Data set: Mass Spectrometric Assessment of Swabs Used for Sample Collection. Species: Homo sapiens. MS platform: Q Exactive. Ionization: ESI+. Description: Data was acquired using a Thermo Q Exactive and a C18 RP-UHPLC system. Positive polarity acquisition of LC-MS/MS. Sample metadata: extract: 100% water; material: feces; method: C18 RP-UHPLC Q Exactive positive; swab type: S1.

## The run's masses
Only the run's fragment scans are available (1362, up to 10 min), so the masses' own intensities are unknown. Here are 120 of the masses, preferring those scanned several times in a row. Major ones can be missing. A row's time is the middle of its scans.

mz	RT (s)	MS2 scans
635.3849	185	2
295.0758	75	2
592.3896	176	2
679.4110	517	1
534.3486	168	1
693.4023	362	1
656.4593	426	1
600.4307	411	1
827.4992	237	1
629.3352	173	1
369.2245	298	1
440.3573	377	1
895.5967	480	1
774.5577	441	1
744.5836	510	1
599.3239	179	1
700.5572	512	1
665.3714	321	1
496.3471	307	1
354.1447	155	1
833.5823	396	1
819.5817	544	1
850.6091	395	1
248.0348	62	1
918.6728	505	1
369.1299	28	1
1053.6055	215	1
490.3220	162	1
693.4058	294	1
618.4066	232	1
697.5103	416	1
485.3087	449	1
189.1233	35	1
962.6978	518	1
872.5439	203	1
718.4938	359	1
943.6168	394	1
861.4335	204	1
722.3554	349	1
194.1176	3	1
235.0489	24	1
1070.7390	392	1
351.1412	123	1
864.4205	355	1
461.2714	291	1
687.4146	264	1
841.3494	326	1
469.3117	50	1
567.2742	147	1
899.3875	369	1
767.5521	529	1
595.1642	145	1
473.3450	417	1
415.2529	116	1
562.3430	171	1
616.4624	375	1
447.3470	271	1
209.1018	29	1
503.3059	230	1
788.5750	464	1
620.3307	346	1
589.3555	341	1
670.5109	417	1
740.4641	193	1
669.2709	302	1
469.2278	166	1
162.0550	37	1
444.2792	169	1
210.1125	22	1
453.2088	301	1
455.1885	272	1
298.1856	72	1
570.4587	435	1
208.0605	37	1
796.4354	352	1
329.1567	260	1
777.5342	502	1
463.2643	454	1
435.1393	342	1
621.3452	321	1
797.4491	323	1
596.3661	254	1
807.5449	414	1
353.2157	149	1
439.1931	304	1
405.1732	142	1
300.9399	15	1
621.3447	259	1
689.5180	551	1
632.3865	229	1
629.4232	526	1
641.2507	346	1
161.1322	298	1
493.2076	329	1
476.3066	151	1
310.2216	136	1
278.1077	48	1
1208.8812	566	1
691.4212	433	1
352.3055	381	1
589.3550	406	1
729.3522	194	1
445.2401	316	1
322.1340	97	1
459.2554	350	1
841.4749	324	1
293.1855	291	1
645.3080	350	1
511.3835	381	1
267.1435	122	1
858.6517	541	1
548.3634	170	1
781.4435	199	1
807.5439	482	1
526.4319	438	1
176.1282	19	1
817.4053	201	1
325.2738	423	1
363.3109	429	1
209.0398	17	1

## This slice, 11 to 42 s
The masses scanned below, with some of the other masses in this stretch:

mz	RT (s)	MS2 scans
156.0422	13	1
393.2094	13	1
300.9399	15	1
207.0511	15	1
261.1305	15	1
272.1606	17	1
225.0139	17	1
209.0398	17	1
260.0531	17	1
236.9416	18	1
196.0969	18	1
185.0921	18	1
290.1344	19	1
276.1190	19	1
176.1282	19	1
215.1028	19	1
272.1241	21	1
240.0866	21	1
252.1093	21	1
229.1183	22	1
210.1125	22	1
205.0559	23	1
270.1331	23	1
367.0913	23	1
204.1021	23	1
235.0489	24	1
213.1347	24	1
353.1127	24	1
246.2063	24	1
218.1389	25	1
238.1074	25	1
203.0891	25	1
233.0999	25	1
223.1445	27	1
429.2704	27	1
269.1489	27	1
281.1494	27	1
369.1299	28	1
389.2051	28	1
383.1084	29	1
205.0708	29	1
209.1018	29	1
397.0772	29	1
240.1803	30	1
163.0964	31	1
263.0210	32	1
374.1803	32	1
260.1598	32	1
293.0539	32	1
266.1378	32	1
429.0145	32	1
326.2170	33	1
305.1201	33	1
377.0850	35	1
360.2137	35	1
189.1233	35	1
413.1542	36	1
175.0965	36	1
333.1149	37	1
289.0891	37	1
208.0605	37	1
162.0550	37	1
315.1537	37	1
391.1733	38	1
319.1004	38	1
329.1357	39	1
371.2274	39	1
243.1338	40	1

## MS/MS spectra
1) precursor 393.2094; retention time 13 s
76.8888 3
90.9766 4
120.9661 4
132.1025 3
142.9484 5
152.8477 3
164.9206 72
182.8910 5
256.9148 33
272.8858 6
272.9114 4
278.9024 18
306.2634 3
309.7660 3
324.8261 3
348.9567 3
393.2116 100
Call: Ion formula probably C16H34NaO9+. This ion alone may not settle the call. Some main peaks are unassigned, so the spectrum may be mixed.

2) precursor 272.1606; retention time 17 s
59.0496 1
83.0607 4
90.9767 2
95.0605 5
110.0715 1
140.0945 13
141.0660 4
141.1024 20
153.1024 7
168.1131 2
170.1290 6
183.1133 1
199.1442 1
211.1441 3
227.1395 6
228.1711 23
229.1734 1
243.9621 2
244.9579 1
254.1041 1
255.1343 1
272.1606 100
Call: Ion formula C12H22N3O4+; adduct and structure open. Class: Carboxylic acids and derivatives.
Assigned peaks:
59.0496 = C3H7O+
83.0607 = C4H7N2+
95.0605 = C5H7N2+
110.0715 = C5H8N3+
141.0660 = C6H9N2O2+
141.1024 = C7H13N2O+
153.1024 = C8H13N2O+
168.1131 = C8H14N3O+
170.1290 = C8H16N3O+
183.1133 = C9H15N2O2+ (loss of C3H7NO2)
199.1442 = C10H19N2O2+ (loss of C2H3NO2)
211.1441 = C11H19N2O2+ (loss of CH3NO2)
227.1395 = C11H19N2O3+ (loss of CH3NO)
228.1711 = C11H22N3O2+ (loss of CO2)
255.1343 = C12H19N2O4+ (loss of NH3)
272.1606 = precursor

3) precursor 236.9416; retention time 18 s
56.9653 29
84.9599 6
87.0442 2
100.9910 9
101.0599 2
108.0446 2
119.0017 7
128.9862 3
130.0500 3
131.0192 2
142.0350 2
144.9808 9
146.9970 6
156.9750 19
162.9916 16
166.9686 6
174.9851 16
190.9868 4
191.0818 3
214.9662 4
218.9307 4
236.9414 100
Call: Neutral losses: H2O to 218.9307, HPO3 to 156.9750.

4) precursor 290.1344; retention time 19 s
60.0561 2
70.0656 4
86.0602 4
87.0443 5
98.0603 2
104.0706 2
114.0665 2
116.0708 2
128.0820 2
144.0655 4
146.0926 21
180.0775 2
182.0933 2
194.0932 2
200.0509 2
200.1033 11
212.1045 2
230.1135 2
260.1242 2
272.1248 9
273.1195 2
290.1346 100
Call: Ion formula probably C11H20N3O6+.
Assigned peaks:
70.0656 = C4H8N+
86.0602 = C4H8NO+
87.0443 = C4H7O2+
98.0603 = C5H8NO+
104.0706 = C4H10NO2+
114.0665 = C4H8N3O+
116.0708 = C5H10NO2+
128.0820 = C5H10N3O+
144.0655 = C6H10NO3+
146.0926 = C5H12N3O2+
180.0775 = C8H10N3O2+
182.0933 = C8H12N3O2+
194.0932 = C9H12N3O2+
200.1033 = C8H14N3O3+ (loss of C3H6O3)
230.1135 = C9H16N3O4+ (loss of C2H4O2)
260.1242 = C10H18N3O5+ (loss of CH2O)
272.1248 = C11H18N3O5+ (loss of H2O)
290.1346 = precursor

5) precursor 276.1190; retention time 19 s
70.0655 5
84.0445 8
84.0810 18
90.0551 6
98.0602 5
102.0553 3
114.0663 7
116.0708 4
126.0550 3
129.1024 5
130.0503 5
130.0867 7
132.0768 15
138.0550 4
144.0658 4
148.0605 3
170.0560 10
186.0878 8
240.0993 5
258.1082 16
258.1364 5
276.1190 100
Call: Level 4: C10H17N3O6 | [M+H]+.
Assigned peaks:
70.0655 = C4H8N+
84.0445 = C4H6NO+
84.0810 = C5H10N+
90.0551 = C3H8NO2+
98.0602 = C5H8NO+
102.0553 = C4H8NO2+
114.0663 = C4H8N3O+
116.0708 = C5H10NO2+
126.0550 = C6H8NO2+
129.1024 = C6H13N2O+
130.0503 = C5H8NO3+
130.0867 = C6H12NO2+
132.0768 = C4H10N3O2+
138.0550 = C7H8NO2+
144.0658 = C6H10NO3+
148.0605 = C5H10NO4+
170.0560 = C6H8N3O3+
186.0878 = C7H12N3O3+ (loss of C3H6O3)
258.1082 = C10H16N3O5+ (loss of H2O)
276.1190 = precursor

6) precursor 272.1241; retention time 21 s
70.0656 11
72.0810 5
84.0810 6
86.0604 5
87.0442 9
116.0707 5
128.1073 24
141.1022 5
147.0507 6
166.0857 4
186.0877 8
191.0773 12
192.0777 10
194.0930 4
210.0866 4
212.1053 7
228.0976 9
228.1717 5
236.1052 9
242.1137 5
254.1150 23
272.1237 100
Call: Ion formula C11H18N3O5+; adduct and structure open.
Assigned peaks:
70.0656 = C4H8N+
72.0810 = C4H10N+
84.0810 = C5H10N+
86.0604 = C4H8NO+
87.0442 = C4H7O2+
116.0707 = C5H10NO2+
128.1073 = C7H14NO+
141.1022 = C7H13N2O+
166.0857 = C9H12NO2+
186.0877 = C7H12N3O3+ (loss of C4H6O2)
192.0777 = C9H10N3O2+
194.0930 = C9H12N3O2+ (loss of C2H6O3)
210.0866 = C9H12N3O3+ (loss of C2H6O2)
228.0976 = C9H14N3O4+ (loss of C2H4O)
242.1137 = C10H16N3O4+ (loss of CH2O)
272.1237 = precursor

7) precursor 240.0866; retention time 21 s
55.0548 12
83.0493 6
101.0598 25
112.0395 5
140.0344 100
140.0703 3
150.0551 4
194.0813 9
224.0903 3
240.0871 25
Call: Ion C11H14NO5+, likely [M+H]+ of C11H13NO5; structure open. Class: Pyridines and derivatives.
Assigned peaks:
55.0548 = C4H7+
83.0493 = C5H7O+
101.0598 = C5H9O2+
112.0395 = C5H6NO2+
140.0344 = C6H6NO3+
194.0813 = C10H12NO3+ (loss of CH2O2)
240.0871 = precursor

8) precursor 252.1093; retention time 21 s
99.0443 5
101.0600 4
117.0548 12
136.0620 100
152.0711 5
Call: Putatively Deoxyadenosine (C10H13N5O3, [M+H]+): Nc1ncnc2c1ncn2C1CC(O)C(CO)O1. Compound class: Purine nucleosides.
Assigned peaks:
99.0443 = C5H7O2+
117.0548 = C5H9O3+
136.0620 = C5H6N5+ protonated adenine

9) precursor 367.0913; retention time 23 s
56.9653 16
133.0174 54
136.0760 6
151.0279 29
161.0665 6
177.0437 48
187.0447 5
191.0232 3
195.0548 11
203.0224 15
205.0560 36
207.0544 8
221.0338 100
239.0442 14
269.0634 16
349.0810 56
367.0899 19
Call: Candidate ion formulas, none certain: C11H19N4O8S+, score 0.19. Neutral losses: H2O to 349.0810, C6H10O4 to 221.0338. By mass alone: 136.0760 C8H10NO+.

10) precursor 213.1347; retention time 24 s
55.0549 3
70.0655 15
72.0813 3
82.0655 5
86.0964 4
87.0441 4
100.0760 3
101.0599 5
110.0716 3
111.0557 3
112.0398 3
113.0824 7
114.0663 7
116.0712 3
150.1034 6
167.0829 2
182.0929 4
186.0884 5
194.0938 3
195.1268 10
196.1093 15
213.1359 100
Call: Ion formula C9H17N4O2+; adduct and structure open.
Assigned peaks:
55.0549 = C4H7+
70.0655 = C4H8N+
72.0813 = C4H10N+
82.0655 = C5H8N+
86.0964 = C5H12N+
87.0441 = C4H7O2+
100.0760 = C5H10NO+
101.0599 = C5H9O2+
110.0716 = C5H8N3+
111.0557 = C5H7N2O+
112.0398 = C5H6NO2+
113.0824 = C4H9N4+
114.0663 = C4H8N3O+ (loss of C5H9NO)
116.0712 = C5H10NO2+ (loss of C4H7N3)
150.1034 = C8H12N3+ (loss of CH5NO2)
182.0929 = C8H12N3O2+ (loss of CH5N)
213.1359 = precursor

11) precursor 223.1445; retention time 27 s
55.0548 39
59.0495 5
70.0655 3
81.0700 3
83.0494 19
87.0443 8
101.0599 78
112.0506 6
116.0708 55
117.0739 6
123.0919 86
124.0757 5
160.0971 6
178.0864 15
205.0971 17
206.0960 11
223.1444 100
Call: Ion formula C12H19N2O2+; adduct and structure open.
Assigned peaks:
55.0548 = C4H7+
59.0495 = C3H7O+
83.0494 = C5H7O+
87.0443 = C4H7O2+
101.0599 = C5H9O2+
116.0708 = C5H10NO2+
123.0919 = C7H11N2+
124.0757 = C7H10NO+ (loss of C5H9NO)
178.0864 = C10H12NO2+ (loss of C2H7N)
223.1444 = precursor

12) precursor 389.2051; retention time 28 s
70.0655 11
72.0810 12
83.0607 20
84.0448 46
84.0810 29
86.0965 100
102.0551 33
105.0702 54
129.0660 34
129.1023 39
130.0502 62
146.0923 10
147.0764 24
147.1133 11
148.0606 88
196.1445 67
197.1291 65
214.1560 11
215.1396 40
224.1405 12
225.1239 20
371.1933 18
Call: Ion C16H29N4O7+, likely [M+H]+ of C16H28N4O7; structure open. Class: Polypeptides.
Assigned peaks:
70.0655 = C4H8N+
72.0810 = C4H10N+
83.0607 = C4H7N2+
84.0448 = C4H6NO+
84.0810 = C5H10N+
86.0965 = C5H12N+
102.0551 = C4H8NO2+
105.0702 = C8H9+
129.0660 = C5H9N2O2+
129.1023 = C6H13N2O+
130.0502 = C5H8NO3+
146.0923 = C5H12N3O2+
147.0764 = C5H11N2O3+
147.1133 = C6H15N2O2+
148.0606 = C5H10NO4+
196.1445 = C10H18N3O+
197.1291 = C10H17N2O2+
214.1560 = C10H20N3O2+
215.1396 = C10H19N2O3+
225.1239 = C11H17N2O3+
371.1933 = C16H27N4O6+ (loss of H2O)

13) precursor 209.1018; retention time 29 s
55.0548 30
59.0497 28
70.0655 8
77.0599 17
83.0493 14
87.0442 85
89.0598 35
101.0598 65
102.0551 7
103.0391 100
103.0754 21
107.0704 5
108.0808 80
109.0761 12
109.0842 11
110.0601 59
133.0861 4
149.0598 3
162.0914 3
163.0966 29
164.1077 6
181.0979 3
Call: Ion formula C8H17O6+; adduct and structure open.
Assigned peaks:
55.0548 = C4H7+
59.0497 = C3H7O+
77.0599 = C3H9O2+
83.0493 = C5H7O+
87.0442 = C4H7O2+
89.0598 = C4H9O2+
101.0598 = C5H9O2+
103.0391 = C4H7O3+
103.0754 = C5H11O2+
107.0704 = C4H11O3+
163.0966 = C7H15O4+ (loss of CH2O2)

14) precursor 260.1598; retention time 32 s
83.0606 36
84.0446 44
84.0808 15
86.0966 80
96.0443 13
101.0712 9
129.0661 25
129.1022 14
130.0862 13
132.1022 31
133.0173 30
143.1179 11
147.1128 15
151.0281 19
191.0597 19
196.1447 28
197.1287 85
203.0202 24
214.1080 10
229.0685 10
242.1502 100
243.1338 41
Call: Ion C11H22N3O4+, likely [M+H]+ of C11H21N3O4; structure open. Class: Carboxylic acids and derivatives.
Assigned peaks:
83.0606 = C4H7N2+
84.0446 = C4H6NO+
84.0808 = C5H10N+
86.0966 = C5H12N+
96.0443 = C5H6NO+
101.0712 = C4H9N2O+
129.0661 = C5H9N2O2+
129.1022 = C6H13N2O+
130.0862 = C6H12NO2+
132.1022 = C6H14NO2+
143.1179 = C7H15N2O+
147.1128 = C6H15N2O2+
196.1447 = C10H18N3O+ (loss of CH2O2 + H2O)
197.1287 = C10H17N2O2+ (loss of CH5NO2)
214.1080 = C10H16NO4+ (loss of CH6N2)
242.1502 = C11H20N3O3+ (loss of H2O)
243.1338 = C11H19N2O4+ (loss of NH3)
Chance of each structure for C11H21N3O4 [M+H]+:
Gln-Ile, CCC(C)C(NC(=O)C(N)CCC(N)=O)C(=O)O, p=0.10
Gln-Leu, CC(C)CC(NC(=O)C(N)CCC(N)=O)C(=O)O, p=0.06
none of these, p=0.84

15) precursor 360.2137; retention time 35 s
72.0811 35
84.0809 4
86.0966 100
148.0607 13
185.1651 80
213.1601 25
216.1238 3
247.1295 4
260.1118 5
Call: Ion C16H30N3O6+, likely [M+H]+ of C16H29N3O6; structure open. Class: Polypeptides.
Assigned peaks:
72.0811 = C4H10N+
86.0966 = C5H12N+
148.0607 = C5H10NO4+
185.1651 = C10H21N2O+
213.1601 = C11H21N2O2+
Chance of each structure for C16H29N3O6 [M+H]+:
Ile-Val-Glu, CCC(C)C(N)C(=O)NC(C(=O)NC(CCC(=O)O)C(=O)O)C(C)C, p=0.48
Leu-Val-Glu, CC(C)CC(N)C(=O)NC(C(=O)NC(CCC(=O)O)C(=O)O)C(C)C, p=0.06
Val-Ile-Glu, CCC(C)C(NC(=O)C(N)C(C)C)C(=O)NC(CCC(=O)O)C(=O)O, p=0.04
none of these, p=0.42

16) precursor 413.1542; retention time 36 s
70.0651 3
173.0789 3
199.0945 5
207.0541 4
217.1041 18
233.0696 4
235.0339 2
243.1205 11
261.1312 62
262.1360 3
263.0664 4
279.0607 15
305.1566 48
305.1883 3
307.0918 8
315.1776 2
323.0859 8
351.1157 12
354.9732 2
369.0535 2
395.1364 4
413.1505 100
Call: No confident match or formula.

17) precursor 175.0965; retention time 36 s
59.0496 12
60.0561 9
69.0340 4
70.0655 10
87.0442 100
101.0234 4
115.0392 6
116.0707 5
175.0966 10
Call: Ion C8H15O4+, likely [M+H]+ of C8H14O4; structure open.
Assigned peaks:
59.0496 = C3H7O+
87.0442 = C4H7O2+ (loss of C4H8O2)
115.0392 = C5H7O3+ (loss of C3H8O)
175.0966 = precursor

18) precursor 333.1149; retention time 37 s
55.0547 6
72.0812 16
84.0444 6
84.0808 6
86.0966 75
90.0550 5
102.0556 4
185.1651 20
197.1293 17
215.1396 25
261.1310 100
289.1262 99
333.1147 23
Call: Neutral losses: CO2 to 289.1262. By mass alone: 90.0550 C3H8NO2+, 86.0966 C5H12N+, 84.0808 C5H10N+, 84.0444 C4H6NO+, 72.0812 C4H10N+, 55.0547 C4H7+. Possible markers: 86.0966 (leucine or isoleucine immonium).

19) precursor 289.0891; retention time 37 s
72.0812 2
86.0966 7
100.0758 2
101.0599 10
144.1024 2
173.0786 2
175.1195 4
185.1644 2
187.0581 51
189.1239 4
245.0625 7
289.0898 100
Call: By mass alone: 101.0599 C5H9O2+, 86.0966 C5H12N+.

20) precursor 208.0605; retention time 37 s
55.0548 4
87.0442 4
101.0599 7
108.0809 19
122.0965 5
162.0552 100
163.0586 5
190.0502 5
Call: Ion C10H10NO4+, likely [M+H]+ of C10H9NO4; structure open.
Assigned peaks:
55.0548 = C4H7+
108.0809 = C7H10N+ (loss of C3O4)
162.0552 = C9H8NO2+ (loss of CH2O2)
190.0502 = C10H8NO3+ (loss of H2O)
Chance of each structure for C10H9NO4 [M+H]+:
2-(5,6-dihydroxy-1H-indol-3-yl)acetic acid, O=C(O)Cc1c[nH]c2cc(O)c(O)cc12, p=0.04
JS-1, O=C(O)C1Cc2cc(O)c(O)cc2C=N1, p=0.03
6,7-dihydro-5H-[1,3]dioxolo[4,5-f]indole-6-carboxylic acid, O=C(O)C1Cc2cc3c(cc2N1)OCO3, p=0.03
none of these, p=0.90

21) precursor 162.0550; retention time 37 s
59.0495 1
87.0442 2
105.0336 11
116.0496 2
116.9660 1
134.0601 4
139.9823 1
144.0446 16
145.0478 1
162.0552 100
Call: Ion formula C9H8NO2+; adduct and structure open.
Assigned peaks:
105.0336 = C7H5O+ (loss of C2H3NO)
116.0496 = C8H6N+ (loss of CH2O2)
134.0601 = C8H8NO+ (loss of CO)
144.0446 = C9H6NO+ (loss of H2O)
162.0552 = precursor

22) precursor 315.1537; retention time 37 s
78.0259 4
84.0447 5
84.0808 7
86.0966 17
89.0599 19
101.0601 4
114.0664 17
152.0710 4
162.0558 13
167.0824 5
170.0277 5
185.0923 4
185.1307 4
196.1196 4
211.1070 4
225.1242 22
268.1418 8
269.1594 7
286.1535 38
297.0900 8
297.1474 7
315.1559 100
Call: Ion formula probably C14H23N2O6+.
Assigned peaks:
84.0447 = C4H6NO+
84.0808 = C5H10N+
86.0966 = C5H12N+
89.0599 = C4H9O2+
101.0601 = C5H9O2+
152.0710 = C8H10NO2+
162.0558 = C9H8NO2+
167.0824 = C8H11N2O2+
185.0923 = C8H13N2O3+
211.1070 = C10H15N2O3+
225.1242 = C11H17N2O3+ (loss of C3H6O3)
268.1418 = C13H20N2O4+•
286.1535 = C13H22N2O5+•
315.1559 = precursor

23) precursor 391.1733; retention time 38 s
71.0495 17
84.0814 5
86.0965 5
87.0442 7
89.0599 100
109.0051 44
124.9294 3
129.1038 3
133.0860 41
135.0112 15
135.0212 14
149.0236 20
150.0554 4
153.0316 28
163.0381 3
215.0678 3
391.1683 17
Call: By mass alone: 89.0599 C4H9O2+, 87.0442 C4H7O2+, 71.0495 C4H7O+. Possible markers: 89.0599 (polyethylene glycol unit).

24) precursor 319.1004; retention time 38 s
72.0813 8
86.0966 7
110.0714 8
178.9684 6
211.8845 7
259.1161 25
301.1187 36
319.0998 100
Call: By mass alone: 110.0714 C5H8N3+, 86.0966 C5H12N+, 72.0813 C4H10N+. Possible markers: 110.0714 (histidine immonium), 86.0966 (leucine or isoleucine immonium).

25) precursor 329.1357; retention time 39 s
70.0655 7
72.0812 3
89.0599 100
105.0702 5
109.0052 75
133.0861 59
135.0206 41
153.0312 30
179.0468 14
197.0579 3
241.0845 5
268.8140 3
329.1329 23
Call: Candidate ion formulas, none certain: C12H26O8P+, score 0.39; C17H22NaO5+, score 0.10. By mass alone: 89.0599 C4H9O2+, 70.0655 C4H8N+. Possible markers: 89.0599 (polyethylene glycol unit).

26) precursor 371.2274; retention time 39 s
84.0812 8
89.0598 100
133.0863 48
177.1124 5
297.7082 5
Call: [M+H]+ of C16H34O9; best candidate, uncertain: Octaethylene glycol, OCCOCCOCCOCCOCCOCCOCCOCCO. Class: Organooxygen compounds.
Assigned peaks:
89.0598 = C4H9O2+
Chance of each structure for C16H34O9 [M+H]+:
Octaethylene glycol, OCCOCCOCCOCCOCCOCCOCCOCCO, p=0.64
none of these, p=0.36

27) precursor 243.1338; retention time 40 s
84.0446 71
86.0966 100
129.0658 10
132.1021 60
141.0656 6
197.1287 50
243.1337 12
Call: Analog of Pyroglutamylvaline (CC(C)C(NC(=O)C1CCC(=O)N1)C(=O)O); mass difference +14.0157, +CH2. 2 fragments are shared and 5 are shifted. That gives C11H18N2O4 ([M+H]+). Probably one more CH2 (methylated form or homolog); the site is not known. The formula is firmer than the structure.
Assigned peaks:
84.0446 = C4H6NO+
86.0966 = C5H12N+
129.0658 = C5H9N2O2+
132.1021 = C6H14NO2+
197.1287 = C10H17N2O2+ (loss of CH2O2)
243.1337 = precursor

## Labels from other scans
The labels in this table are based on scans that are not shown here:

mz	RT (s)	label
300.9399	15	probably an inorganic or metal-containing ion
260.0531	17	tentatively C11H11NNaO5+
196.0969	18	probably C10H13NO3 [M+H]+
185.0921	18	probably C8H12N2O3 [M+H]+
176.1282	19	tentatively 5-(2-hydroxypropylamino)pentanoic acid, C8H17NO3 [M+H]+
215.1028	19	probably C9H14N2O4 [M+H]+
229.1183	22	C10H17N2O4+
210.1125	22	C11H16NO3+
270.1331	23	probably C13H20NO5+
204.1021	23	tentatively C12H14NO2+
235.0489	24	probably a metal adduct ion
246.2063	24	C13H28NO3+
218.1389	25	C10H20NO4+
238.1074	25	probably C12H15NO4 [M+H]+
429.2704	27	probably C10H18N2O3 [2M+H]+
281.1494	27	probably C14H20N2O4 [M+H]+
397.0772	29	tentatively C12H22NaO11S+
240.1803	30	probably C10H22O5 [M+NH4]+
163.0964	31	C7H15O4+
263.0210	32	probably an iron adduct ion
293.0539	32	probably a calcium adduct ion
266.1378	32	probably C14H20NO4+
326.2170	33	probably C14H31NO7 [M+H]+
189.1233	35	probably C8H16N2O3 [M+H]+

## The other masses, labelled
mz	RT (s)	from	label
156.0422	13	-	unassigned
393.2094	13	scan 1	tentatively C16H34NaO9+ (the spectrum may be mixed)
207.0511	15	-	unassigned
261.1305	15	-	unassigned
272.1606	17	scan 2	C12H22N3O4+
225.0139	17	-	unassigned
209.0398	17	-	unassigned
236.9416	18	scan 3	unassigned
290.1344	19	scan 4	tentatively C11H20N3O6+
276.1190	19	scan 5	probably C10H17N3O6 [M+H]+
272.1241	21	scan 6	C11H18N3O5+
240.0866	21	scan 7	probably C11H13NO5 [M+H]+
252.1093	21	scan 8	putatively Deoxyadenosine, C10H13N5O3 [M+H]+
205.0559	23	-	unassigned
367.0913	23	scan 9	unassigned
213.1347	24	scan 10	C9H17N4O2+
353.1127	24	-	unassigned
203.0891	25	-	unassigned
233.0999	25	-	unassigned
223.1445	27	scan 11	C12H19N2O2+
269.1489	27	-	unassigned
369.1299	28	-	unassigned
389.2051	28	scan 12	probably C16H28N4O7 [M+H]+
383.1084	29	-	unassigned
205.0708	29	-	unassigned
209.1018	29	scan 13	C8H17O6+
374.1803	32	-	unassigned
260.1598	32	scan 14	probably C11H21N3O4 [M+H]+
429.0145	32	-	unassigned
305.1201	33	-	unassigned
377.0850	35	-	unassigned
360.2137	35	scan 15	probably C16H29N3O6 [M+H]+
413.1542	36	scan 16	unassigned
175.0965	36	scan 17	probably C8H14O4 [M+H]+
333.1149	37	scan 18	unassigned
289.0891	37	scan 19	unassigned
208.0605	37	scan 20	probably C10H9NO4 [M+H]+
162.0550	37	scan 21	C9H8NO2+
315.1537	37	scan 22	tentatively C14H23N2O6+
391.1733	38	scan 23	unassigned
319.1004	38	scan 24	unassigned
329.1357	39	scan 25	unassigned
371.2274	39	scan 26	tentatively Octaethylene glycol, C16H34O9 [M+H]+, usually a lab contaminant
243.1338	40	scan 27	probably C11H18N2O4 [M+H]+